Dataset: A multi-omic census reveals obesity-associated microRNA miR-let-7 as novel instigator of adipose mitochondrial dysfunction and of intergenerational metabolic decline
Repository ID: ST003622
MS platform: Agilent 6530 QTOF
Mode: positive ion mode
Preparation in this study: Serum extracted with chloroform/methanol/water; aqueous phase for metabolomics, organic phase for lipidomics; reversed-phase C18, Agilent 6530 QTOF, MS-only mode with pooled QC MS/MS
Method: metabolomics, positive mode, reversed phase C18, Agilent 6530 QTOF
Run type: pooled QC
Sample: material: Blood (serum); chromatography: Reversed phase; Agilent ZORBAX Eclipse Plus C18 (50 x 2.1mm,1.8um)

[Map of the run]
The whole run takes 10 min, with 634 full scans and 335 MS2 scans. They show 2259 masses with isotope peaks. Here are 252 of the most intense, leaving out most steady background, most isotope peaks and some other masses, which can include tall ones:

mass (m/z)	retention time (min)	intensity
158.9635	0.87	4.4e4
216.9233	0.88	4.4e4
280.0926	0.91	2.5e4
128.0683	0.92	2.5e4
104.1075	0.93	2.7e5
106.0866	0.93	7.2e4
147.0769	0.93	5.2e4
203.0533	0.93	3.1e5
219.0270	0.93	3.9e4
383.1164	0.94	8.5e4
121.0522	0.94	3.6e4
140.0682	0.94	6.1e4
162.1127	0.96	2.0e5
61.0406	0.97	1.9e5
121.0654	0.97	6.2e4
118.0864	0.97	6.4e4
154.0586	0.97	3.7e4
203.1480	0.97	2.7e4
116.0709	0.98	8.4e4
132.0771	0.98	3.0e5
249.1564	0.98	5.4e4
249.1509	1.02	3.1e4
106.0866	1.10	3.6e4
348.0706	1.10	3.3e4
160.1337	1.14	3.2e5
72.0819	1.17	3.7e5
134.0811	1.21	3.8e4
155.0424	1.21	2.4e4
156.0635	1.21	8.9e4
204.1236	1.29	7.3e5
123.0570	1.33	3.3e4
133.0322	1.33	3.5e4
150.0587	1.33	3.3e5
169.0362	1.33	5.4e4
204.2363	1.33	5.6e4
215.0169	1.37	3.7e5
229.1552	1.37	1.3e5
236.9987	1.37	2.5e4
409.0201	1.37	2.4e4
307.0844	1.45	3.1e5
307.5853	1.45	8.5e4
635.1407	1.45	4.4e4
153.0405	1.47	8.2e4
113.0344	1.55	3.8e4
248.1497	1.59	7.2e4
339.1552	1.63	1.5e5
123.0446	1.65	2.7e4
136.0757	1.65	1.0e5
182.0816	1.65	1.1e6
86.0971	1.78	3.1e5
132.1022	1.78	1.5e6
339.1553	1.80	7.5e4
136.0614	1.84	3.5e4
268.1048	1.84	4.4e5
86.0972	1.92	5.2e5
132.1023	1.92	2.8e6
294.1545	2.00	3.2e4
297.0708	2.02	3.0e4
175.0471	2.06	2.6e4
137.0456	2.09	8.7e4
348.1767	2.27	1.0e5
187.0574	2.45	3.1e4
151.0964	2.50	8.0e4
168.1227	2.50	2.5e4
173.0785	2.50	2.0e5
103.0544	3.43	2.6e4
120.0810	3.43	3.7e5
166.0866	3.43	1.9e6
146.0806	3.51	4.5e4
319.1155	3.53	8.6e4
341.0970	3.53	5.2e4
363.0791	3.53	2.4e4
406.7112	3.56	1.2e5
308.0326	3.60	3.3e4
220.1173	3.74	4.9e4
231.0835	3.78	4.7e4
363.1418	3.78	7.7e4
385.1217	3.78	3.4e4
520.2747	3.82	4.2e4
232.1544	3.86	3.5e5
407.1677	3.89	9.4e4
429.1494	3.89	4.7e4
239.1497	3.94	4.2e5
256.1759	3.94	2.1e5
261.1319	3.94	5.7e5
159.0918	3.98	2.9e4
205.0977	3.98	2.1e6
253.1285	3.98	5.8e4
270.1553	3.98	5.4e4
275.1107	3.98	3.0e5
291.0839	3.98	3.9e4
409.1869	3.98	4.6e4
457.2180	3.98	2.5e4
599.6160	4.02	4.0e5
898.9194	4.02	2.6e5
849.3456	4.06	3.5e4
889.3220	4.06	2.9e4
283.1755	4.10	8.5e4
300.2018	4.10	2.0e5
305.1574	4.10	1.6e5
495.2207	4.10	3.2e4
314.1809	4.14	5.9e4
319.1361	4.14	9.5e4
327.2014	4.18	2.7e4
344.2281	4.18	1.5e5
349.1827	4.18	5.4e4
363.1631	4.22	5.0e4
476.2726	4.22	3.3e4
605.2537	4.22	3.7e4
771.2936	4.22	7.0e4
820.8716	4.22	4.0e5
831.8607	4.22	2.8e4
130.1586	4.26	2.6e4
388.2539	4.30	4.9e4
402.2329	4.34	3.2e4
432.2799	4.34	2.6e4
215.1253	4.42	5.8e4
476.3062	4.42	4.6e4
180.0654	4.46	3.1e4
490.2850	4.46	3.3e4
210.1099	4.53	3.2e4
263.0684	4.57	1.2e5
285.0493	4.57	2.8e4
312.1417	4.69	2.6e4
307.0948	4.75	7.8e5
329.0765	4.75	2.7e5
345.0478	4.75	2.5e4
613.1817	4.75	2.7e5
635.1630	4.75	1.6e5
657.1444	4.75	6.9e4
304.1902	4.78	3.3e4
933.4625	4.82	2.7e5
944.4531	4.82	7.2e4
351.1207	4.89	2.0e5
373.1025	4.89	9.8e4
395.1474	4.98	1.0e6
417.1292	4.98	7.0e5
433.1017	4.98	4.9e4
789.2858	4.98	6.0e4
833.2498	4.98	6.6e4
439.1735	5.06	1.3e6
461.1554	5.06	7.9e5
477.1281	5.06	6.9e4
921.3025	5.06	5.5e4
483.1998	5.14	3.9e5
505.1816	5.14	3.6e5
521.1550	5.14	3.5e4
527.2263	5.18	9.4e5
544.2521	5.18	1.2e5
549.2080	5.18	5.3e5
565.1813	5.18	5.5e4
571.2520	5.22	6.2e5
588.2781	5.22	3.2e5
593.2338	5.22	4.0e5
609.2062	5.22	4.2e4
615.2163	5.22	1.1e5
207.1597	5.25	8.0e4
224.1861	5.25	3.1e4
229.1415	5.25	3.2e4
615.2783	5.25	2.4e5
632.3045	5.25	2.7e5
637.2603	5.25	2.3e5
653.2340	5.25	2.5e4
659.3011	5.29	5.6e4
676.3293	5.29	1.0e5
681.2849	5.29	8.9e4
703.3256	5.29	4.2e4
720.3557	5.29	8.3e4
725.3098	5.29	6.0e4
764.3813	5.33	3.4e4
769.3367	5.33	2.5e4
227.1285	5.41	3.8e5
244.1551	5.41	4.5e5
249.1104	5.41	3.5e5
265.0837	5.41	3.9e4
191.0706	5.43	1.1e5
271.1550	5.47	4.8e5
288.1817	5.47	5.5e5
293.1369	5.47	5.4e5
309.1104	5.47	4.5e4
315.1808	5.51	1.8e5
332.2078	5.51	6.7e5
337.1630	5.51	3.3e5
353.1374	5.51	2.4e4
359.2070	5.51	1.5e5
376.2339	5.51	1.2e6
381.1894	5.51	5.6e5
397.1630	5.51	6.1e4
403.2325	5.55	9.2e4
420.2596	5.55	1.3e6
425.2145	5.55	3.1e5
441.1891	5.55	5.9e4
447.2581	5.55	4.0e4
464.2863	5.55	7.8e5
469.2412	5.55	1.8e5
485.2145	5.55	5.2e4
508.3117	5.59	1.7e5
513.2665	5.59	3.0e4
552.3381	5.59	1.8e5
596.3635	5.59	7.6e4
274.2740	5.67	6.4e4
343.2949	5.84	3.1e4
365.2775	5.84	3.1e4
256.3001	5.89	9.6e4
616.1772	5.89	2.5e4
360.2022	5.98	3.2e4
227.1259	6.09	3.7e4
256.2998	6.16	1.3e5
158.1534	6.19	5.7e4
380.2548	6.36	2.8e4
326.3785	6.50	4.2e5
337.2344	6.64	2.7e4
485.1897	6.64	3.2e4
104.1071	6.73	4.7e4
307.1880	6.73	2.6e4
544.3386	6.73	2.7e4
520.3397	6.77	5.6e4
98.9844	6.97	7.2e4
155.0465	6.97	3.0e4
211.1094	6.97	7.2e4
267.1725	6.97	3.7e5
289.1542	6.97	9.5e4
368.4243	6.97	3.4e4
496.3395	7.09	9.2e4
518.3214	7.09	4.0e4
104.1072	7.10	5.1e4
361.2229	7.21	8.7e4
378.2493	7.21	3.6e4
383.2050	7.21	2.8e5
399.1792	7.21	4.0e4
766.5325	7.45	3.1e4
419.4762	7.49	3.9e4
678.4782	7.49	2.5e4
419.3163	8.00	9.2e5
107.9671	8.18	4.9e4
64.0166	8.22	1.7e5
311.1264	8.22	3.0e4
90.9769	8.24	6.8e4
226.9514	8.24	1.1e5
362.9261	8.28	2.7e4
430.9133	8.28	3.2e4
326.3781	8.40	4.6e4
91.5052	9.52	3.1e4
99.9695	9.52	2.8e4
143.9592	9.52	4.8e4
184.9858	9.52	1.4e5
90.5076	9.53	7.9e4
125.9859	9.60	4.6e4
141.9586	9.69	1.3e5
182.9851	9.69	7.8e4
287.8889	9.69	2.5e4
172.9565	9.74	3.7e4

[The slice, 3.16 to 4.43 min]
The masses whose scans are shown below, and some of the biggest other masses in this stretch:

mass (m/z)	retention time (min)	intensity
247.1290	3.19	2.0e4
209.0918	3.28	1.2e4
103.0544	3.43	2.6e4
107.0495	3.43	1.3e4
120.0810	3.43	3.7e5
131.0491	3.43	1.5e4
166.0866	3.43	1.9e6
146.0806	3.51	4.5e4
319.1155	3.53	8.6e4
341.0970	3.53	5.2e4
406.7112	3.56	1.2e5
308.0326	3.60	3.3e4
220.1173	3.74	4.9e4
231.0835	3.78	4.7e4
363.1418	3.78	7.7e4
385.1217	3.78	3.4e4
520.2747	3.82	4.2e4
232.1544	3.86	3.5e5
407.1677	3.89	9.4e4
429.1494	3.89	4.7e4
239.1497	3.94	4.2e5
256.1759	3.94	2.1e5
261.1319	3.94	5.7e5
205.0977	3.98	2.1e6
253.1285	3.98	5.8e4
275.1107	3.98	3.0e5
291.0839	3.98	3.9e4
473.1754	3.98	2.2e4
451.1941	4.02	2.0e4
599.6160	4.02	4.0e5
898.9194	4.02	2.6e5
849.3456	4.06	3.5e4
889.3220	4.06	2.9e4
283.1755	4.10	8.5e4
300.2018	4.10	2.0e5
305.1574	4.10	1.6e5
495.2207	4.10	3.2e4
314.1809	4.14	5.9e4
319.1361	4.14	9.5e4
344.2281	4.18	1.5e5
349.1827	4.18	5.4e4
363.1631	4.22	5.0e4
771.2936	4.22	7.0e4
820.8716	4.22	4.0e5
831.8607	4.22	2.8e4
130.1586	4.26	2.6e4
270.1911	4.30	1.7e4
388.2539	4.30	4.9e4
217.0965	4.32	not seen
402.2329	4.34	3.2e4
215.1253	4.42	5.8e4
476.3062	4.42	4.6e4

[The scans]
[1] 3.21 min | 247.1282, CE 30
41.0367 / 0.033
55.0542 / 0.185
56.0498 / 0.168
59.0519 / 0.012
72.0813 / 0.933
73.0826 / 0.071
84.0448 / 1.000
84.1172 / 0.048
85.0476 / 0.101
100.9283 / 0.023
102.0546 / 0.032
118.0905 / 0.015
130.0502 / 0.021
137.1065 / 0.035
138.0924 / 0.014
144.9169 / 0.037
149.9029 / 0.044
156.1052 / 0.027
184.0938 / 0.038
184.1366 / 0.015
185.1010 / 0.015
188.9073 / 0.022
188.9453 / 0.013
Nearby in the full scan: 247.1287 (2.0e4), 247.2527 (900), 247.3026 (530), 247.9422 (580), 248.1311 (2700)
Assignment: Ion C10H19N2O5+, likely [M+H]+ of C10H18N2O5; structure open.
Chance of each structure for C10H18N2O5 [M+H]+:
- 29% gamma-glutamylvaline, CC(C)C(NC(=O)CCC(N)C(=O)O)C(=O)O
- 11% H-glu-val-oh, CC(C)C(NC(=O)C(N)CCC(=O)O)C(=O)O
- 60% none of these
Peak formulas, by exact mass:
- 55.0542 C4H7+ (C6H12N2O5 lost)
- 56.0498 C3H6N+ (C7H13NO5 lost)
- 72.0813 C4H10N+ (C6H9NO5 lost)
- 84.0448 C4H6NO+ (C6H13NO4 lost)

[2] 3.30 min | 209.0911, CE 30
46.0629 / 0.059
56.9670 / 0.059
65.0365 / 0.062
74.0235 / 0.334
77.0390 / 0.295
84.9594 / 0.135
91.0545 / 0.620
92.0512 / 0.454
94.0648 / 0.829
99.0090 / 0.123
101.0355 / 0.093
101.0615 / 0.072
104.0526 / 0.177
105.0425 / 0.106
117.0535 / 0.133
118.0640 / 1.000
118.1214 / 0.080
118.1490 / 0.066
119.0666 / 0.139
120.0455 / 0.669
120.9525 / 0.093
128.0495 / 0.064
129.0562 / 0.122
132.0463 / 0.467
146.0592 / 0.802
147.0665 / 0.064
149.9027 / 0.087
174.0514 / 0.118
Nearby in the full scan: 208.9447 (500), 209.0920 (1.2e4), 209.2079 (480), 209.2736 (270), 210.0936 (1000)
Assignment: Level 2: Kynurenine | C10H12N2O3 | [M+H]+ | Nc1ccccc1C(=O)CC(N)C(=O)O.
Peak formulas, by exact mass:
- 74.0235 C2H4NO2+ (C8H9NO lost)
- 77.0390 C6H5+ phenyl
- 91.0545 C7H7+ (C3H6N2O3 lost)
- 94.0648 C6H8N+ (*c1ccccc1N)
- 128.0495 C9H6N+
- 146.0592 C9H8NO+ (CH5NO2 lost)

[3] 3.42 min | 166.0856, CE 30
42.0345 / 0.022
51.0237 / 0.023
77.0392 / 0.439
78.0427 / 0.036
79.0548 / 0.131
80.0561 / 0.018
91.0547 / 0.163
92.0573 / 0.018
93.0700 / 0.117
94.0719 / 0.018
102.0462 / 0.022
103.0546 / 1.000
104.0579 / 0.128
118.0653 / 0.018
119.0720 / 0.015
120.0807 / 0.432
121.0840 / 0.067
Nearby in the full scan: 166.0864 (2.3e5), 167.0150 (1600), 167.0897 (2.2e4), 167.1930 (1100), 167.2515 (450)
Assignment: Neutral formula C9H11NO2 ([M+H]+); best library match Phenylalanine, SMILES NC(Cc1ccccc1)C(=O)O.
Peak formulas, by exact mass:
- 77.0392 C6H5+ phenyl
- 79.0548 C6H7+ (*c1ccccc1)
- 91.0547 C7H7+ benzyl/tropylium
- 93.0700 C7H9+ (*Cc1ccccc1)
- 103.0546 C8H7+ (CH5NO2 lost)
- 118.0653 C8H8N+ (CH4O2 lost)
- 120.0807 C8H10N+ phenylalanine immonium

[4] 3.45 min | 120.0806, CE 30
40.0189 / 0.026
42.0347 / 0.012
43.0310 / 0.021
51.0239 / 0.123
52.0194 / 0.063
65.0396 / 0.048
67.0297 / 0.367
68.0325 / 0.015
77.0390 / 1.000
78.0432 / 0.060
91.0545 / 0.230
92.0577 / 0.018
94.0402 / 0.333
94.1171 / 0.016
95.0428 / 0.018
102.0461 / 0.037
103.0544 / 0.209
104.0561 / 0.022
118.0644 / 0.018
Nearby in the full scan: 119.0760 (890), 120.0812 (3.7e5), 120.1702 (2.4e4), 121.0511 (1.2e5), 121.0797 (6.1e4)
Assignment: Appears at about the same time as scan 3, which has this ion among its fragments, so it may be a piece formed before the scan. Without that clue: The ion is C8H10N+.
Peak formulas, by exact mass:
- 51.0239 C4H3+ (C4H7N lost)
- 65.0396 C5H5+ (C3H5N lost)
- 77.0390 C6H5+ (C2H5N lost)
- 91.0545 C7H7+ (CH3N lost)
- 103.0544 C8H7+ (NH3 lost)

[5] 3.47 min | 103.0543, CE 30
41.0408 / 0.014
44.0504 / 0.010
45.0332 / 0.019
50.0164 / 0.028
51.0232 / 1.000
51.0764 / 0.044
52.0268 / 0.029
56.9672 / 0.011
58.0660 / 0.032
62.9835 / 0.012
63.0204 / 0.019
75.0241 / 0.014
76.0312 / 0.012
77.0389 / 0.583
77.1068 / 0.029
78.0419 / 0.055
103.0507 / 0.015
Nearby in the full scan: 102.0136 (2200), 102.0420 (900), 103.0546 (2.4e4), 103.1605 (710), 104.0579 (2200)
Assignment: Comes out with scan 3, whose fragments include this mass, so it may be a piece broken off in the ion source. From this scan alone: The ion is C8H7+. This ion alone may not settle the call.
Peak formulas, by exact mass:
- 51.0232 C4H3+ (C4H4 lost)
- 77.0389 C6H5+ (C2H2 lost)

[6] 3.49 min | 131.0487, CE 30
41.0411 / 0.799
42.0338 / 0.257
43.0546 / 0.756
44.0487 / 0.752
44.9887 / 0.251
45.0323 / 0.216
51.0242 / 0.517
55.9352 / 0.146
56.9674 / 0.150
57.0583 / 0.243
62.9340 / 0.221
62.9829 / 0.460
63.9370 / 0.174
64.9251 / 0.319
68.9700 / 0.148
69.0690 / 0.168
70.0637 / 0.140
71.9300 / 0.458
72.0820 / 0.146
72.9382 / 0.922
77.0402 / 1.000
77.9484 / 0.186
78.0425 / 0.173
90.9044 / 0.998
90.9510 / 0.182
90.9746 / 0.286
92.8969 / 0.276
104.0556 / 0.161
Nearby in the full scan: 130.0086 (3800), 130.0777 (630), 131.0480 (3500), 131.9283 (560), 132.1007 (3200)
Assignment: Fragments with one fitting formula: 43.0546 C3H7+. No confident formula. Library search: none.

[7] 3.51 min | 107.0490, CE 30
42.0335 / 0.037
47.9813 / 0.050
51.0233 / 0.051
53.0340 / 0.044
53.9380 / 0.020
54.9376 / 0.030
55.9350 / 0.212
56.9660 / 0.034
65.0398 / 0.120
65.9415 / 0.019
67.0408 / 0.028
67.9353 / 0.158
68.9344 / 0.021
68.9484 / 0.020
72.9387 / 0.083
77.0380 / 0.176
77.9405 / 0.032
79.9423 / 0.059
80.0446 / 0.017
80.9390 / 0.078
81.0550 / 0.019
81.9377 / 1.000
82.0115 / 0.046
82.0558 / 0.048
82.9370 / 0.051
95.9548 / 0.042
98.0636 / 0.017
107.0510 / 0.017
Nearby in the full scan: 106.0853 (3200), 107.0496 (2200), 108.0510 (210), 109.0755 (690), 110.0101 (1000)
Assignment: Losses from the precursor: CH2O to 77.0380, C2H2O to 65.0398. Fragments with one fitting formula: 77.0380 C6H5+, 51.0233 C4H3+. No confident formula. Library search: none.

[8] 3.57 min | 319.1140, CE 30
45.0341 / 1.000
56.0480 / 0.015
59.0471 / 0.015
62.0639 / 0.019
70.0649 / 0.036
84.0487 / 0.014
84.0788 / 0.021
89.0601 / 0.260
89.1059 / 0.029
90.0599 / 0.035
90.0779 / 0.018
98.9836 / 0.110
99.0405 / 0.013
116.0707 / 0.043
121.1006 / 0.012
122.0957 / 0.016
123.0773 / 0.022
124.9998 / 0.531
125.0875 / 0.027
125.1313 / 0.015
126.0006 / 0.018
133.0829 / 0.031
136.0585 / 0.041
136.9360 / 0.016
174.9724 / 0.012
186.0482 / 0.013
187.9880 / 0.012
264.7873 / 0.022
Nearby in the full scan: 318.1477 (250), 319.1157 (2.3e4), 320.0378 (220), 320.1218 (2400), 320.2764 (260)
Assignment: Fragments with one fitting formula: 89.0601 C4H9O2+, 45.0341 C2H5O+. Formula candidates: C10H24O9P+, score 0.33. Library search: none.

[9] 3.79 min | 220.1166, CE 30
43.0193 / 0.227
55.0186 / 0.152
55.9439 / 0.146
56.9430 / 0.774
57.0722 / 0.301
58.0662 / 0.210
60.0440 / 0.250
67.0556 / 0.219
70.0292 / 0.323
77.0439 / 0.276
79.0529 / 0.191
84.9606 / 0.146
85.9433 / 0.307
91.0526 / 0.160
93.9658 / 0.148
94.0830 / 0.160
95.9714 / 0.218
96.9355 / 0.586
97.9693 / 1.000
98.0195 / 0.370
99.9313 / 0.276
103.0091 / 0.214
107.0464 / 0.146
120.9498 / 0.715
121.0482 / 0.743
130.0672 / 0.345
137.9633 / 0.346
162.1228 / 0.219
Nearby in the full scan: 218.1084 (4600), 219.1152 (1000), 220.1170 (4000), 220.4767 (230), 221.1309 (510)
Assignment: Fragments with one fitting formula: 70.0292 C3H4NO+, 60.0440 C2H6NO+. No confident formula. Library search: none.

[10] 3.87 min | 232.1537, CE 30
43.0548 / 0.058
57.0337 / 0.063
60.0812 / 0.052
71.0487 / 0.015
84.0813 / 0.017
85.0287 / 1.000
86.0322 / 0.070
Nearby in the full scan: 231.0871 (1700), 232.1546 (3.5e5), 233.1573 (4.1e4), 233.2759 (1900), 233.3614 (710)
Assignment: Lipid CAR 4:0 (C11H21NO4, [M+H]+), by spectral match. Branching and the place of the chain on the backbone are not determined.
Peak formulas, by exact mass:
- 43.0548 C3H7+ (C8H15NO4 lost)
- 57.0337 C3H5O+ (C8H17NO3 lost)
- 60.0812 C3H10N+ (C8H12O4 lost)
- 71.0487 C4H7O+ (C7H15NO3 lost)
- 85.0287 C4H5O2+ (C7H17NO2 lost)

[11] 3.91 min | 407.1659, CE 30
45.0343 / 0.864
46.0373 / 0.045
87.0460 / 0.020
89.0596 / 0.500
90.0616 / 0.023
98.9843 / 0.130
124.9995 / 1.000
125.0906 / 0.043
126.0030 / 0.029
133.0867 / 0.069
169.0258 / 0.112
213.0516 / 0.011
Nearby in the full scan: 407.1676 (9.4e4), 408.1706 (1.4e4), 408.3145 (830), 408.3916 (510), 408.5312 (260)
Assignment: Ion C14H32O11P+, likely [M+H]+ of C14H31O11P; structure open. Likely class: Organic phosphoric acids and derivatives.
Chance of each structure for C14H31O11P [M+H]+:
- 19% O=P(O)(O)OCCOCCOCCOCCOCCOCCOCCO (in silico)
- 81% none of these
Peak formulas, by exact mass:
- 45.0343 C2H5O+
- 89.0596 C4H9O2+
- 98.9843 H4O4P+
- 124.9995 C2H6O4P+
- 133.0867 C6H13O3+
- 169.0258 C4H10O5P+

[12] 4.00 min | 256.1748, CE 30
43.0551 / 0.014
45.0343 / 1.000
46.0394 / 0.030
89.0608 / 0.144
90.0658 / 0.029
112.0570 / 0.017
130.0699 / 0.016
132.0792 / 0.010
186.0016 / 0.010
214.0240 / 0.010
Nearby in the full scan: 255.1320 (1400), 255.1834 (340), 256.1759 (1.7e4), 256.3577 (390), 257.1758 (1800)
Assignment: Ion C10H26NO6+, likely [M+NH4]+ of C10H22O6; structure open. This ion alone may not settle the call.
Peak formulas, by exact mass:
- 45.0343 C2H5O+

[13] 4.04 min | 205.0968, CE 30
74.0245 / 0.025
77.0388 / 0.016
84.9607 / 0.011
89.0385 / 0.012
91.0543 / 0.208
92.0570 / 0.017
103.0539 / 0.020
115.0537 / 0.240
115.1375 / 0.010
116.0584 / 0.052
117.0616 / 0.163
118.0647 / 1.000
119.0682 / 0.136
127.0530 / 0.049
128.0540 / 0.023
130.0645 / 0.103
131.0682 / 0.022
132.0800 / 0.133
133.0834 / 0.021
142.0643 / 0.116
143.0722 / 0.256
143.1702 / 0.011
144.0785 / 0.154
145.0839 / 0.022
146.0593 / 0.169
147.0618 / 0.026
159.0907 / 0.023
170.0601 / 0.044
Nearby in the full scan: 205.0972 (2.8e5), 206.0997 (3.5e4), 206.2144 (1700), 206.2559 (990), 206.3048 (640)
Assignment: [M+H]+, C11H12N2O2, NC(Cc1c[nH]c2ccccc12)C(=O)O, Tryptophan [level 2].
Peak formulas, by exact mass:
- 74.0245 C2H4NO2+ (C9H9N lost)
- 89.0385 C7H5+ (C4H8N2O2 lost)
- 91.0543 C7H7+ (C4H6N2O2 lost)
- 103.0539 C8H7+ (C3H6N2O2 lost)
- 115.0537 C9H7+ (C2H6N2O2 lost)
- 118.0647 C8H8N+ (*c1c[nH]c2ccccc12)
- 130.0645 C9H8N+ indolylmethyl (quinolinium)
- 132.0800 C9H10N+ (*Cc1c[nH]c2ccccc12)
- 142.0643 C10H8N+ (CH5NO2 lost)
- 143.0722 C10H9N+•
- 146.0593 C9H8NO+ (C2H5NO lost)
- 159.0907 C10H11N2+ tryptophan immonium
- 170.0601 C11H8NO+ (H2O + NH3 lost)

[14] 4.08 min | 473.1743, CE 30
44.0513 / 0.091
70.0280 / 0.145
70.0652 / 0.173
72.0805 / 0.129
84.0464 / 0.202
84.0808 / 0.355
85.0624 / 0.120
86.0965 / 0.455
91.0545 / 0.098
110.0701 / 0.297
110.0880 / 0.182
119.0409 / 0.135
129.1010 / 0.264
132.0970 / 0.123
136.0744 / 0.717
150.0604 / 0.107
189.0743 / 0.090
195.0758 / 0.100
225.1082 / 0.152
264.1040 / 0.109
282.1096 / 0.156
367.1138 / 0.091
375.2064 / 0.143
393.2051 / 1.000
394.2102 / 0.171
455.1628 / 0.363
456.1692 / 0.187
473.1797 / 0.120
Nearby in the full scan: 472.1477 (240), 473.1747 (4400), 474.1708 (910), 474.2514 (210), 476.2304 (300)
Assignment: Fragments with one fitting formula: 91.0545 C7H7+, 86.0965 C5H12N+, 84.0808 C5H10N+, 72.0805 C4H10N+, 70.0652 C4H8N+. No confident formula. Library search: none.

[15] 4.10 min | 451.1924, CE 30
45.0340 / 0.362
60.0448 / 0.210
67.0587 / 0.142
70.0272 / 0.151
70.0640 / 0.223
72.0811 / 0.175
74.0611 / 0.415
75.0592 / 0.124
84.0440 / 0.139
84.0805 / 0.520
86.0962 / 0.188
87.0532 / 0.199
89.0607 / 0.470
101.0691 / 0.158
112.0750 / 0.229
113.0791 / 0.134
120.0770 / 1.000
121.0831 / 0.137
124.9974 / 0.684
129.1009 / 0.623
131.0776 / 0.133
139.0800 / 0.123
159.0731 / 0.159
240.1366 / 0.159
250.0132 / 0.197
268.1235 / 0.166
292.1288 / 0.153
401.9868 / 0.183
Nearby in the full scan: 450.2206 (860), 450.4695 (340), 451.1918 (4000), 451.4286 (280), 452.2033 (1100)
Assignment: Fragments with one fitting formula: 86.0962 C5H12N+, 84.0805 C5H10N+, 84.0440 C4H6NO+, 72.0811 C4H10N+, 60.0448 C2H6NO+, 45.0340 C2H5O+. No confident formula. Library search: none.

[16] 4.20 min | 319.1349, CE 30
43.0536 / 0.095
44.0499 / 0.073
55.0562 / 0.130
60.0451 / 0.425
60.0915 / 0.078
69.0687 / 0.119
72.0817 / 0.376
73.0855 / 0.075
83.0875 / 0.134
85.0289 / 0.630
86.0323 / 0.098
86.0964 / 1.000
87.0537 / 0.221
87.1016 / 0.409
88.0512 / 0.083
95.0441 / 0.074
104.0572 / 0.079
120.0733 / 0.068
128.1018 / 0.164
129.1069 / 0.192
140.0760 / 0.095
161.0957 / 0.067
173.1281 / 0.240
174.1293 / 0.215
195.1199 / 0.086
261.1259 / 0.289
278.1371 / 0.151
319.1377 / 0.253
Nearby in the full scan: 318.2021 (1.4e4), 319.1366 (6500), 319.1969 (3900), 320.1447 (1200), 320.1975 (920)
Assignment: Fragments with one fitting formula: 86.0964 C5H12N+, 85.0289 C4H5O2+, 44.0499 C2H6N+. No confident formula. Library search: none.

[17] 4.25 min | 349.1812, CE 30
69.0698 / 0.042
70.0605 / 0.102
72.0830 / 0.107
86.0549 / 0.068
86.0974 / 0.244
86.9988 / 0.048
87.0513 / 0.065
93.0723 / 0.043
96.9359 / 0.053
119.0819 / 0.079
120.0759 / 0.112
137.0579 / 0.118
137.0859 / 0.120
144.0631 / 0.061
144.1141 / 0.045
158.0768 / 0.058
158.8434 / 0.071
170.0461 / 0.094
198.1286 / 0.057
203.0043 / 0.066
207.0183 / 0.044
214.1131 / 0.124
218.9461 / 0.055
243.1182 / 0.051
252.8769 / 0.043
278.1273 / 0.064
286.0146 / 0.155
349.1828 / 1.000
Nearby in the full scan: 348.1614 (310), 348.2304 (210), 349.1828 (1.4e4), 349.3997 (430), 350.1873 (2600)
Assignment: Fragments with one fitting formula: 119.0819 C4H11N2O2+, 69.0698 C5H9+. No confident formula. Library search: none.

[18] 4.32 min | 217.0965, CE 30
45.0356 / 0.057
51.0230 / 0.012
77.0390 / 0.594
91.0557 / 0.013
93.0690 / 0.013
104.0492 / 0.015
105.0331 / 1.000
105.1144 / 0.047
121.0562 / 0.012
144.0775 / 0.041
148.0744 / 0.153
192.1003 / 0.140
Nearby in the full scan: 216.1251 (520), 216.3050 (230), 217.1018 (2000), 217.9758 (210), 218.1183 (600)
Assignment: The ion is C12H13N2O2+.
Peak formulas, by exact mass:
- 77.0390 C6H5+ (C6H8N2O2 lost)
- 105.0331 C7H5O+ (C5H8N2O lost)

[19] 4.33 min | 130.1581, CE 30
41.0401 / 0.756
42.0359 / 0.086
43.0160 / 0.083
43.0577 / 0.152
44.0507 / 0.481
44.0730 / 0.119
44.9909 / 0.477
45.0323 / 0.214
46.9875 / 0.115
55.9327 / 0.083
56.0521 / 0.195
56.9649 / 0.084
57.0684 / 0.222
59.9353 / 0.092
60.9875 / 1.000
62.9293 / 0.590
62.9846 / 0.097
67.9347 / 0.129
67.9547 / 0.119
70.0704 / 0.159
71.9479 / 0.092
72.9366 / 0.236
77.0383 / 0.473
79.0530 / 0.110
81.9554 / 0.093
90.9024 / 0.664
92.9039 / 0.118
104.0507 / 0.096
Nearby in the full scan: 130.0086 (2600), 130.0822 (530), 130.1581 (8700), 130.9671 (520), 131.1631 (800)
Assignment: Ion formula probably C8H20N+. A better scan would help confirm this. Much of the strong signal is not assigned to this ion.

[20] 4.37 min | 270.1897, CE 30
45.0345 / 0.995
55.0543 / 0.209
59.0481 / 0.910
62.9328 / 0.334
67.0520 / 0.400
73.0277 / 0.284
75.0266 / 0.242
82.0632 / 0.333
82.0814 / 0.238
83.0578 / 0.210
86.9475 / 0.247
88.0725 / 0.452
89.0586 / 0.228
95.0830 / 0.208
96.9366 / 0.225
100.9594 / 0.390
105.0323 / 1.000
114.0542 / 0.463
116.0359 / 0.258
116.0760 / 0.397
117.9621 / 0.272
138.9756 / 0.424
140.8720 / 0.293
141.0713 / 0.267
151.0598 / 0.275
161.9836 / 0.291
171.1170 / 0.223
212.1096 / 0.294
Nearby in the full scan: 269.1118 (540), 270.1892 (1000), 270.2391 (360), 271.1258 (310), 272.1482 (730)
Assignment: Fragments with one fitting formula: 55.0543 C4H7+. No confident formula. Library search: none.

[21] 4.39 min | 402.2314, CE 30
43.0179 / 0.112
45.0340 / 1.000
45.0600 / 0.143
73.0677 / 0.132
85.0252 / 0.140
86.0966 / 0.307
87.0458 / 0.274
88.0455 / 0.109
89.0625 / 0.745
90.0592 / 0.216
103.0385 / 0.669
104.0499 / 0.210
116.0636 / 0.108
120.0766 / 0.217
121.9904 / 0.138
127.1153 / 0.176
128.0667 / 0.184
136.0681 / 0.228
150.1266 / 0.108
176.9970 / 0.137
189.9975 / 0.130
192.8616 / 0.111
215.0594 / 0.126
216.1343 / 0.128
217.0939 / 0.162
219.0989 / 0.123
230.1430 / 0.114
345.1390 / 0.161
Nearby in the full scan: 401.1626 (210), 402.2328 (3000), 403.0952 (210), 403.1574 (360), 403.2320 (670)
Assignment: Fragments with one fitting formula: 104.0499 C7H6N+, 103.0385 C4H7O3+, 86.0966 C5H12N+, 45.0340 C2H5O+, 43.0179 C2H3O+. No confident formula. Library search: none.

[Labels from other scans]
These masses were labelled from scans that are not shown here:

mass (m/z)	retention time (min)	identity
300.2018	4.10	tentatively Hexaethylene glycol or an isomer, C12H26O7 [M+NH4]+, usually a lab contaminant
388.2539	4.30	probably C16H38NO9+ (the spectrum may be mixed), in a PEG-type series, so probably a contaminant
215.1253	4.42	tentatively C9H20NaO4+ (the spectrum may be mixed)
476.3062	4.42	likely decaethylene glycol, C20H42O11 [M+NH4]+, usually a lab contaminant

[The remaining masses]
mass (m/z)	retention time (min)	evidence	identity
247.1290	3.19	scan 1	probably C10H18N2O5 [M+H]+
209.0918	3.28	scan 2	putatively Kynurenine, C10H12N2O3 [M+H]+
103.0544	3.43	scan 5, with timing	C8H7+, probably an in-source fragment of the molecule that gives 166.0866 (putatively Phenylalanine)
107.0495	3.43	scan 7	not assigned
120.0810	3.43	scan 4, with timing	C8H10N+, probably an in-source fragment of the molecule that gives 166.0866 (putatively Phenylalanine)
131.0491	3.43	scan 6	not assigned
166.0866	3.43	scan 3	putatively Phenylalanine, C9H11NO2 [M+H]+
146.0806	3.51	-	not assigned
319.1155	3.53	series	likely an ethoxylated polymer, one of a series with steps of C2H4O
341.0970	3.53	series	likely an ethoxylated polymer, one of a series with steps of C2H4O
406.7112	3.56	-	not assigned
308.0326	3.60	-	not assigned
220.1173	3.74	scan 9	not assigned
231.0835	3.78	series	likely an ethoxylated polymer, one of a series with steps of C2H4O
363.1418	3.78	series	likely an ethoxylated polymer, one of a series with steps of C2H4O
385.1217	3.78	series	likely an ethoxylated polymer, one of a series with steps of C2H4O
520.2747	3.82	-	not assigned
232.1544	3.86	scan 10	putatively CAR 4:0, C11H21NO4 [M+H]+
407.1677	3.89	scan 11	probably C14H31O11P [M+H]+, in a PEG-type series, so probably a contaminant
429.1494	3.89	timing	probably [M+Na]+ of the molecule that gives 407.1677 (C14H31O11P), in a PEG-type series, so probably a contaminant
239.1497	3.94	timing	probably [M+H]+ of the molecule that gives 256.1759 (C10H22O6), in a PEG-type series, so probably a contaminant
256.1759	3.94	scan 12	probably C10H22O6 [M+NH4]+, in a PEG-type series, so probably a contaminant
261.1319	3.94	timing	probably [M+Na]+ of the molecule that gives 256.1759 (C10H22O6), in a PEG-type series, so probably a contaminant
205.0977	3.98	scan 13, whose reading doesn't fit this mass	not assigned
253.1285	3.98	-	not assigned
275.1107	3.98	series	likely an ethoxylated polymer, one of a series with steps of C2H4O
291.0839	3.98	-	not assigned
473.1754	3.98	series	likely an ethoxylated polymer, one of a series with steps of C2H4O
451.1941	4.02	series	likely an ethoxylated polymer, one of a series with steps of C2H4O
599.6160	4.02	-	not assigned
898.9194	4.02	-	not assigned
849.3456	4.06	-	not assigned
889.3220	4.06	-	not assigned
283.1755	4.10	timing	probably [M+H]+ of the molecule that gives 300.2018 (tentatively Hexaethylene glycol or an isomer), usually a lab contaminant
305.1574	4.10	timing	probably [M+Na]+ of the molecule that gives 300.2018 (tentatively Hexaethylene glycol or an isomer), usually a lab contaminant
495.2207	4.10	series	likely an ethoxylated polymer, one of a series with steps of C2H4O
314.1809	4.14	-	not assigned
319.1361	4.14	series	likely an ethoxylated polymer, one of a series with steps of C2H4O
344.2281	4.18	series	likely an ethoxylated polymer, one of a series with steps of C2H4O
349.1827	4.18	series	likely an ethoxylated polymer, one of a series with steps of C2H4O
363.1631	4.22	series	likely an ethoxylated polymer, one of a series with steps of C2H4O
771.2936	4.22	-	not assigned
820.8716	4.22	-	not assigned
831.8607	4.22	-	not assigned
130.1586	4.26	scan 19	tentatively C8H20N+ (the spectrum may be mixed)
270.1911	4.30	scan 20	not assigned
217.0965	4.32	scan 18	C12H13N2O2+ (not in the survey scan, so doubtful)
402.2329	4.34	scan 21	not assigned

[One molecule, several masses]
- At 3.43 min, 3 masses probably come from one molecule, putatively Phenylalanine (C9H11NO2): 166.0866 [M+H]+, 103.0544 fragment and 120.0810 fragment.
- At 3.89 min, 2 masses probably come from one molecule, C14H31O11P, in a PEG-type series, so probably a contaminant: 407.1677 [M+H]+ and 429.1494 [M+Na]+.
- At 3.94 min, 3 masses probably come from one molecule, C10H22O6, in a PEG-type series, so probably a contaminant: 256.1759 [M+NH4]+, 239.1497 [M+H]+ and 261.1319 [M+Na]+.
- At 4.10 min, 3 masses probably come from one molecule, tentatively Hexaethylene glycol or an isomer (C12H26O7), usually a lab contaminant: 300.2018 [M+NH4]+, 283.1755 [M+H]+ and 305.1574 [M+Na]+.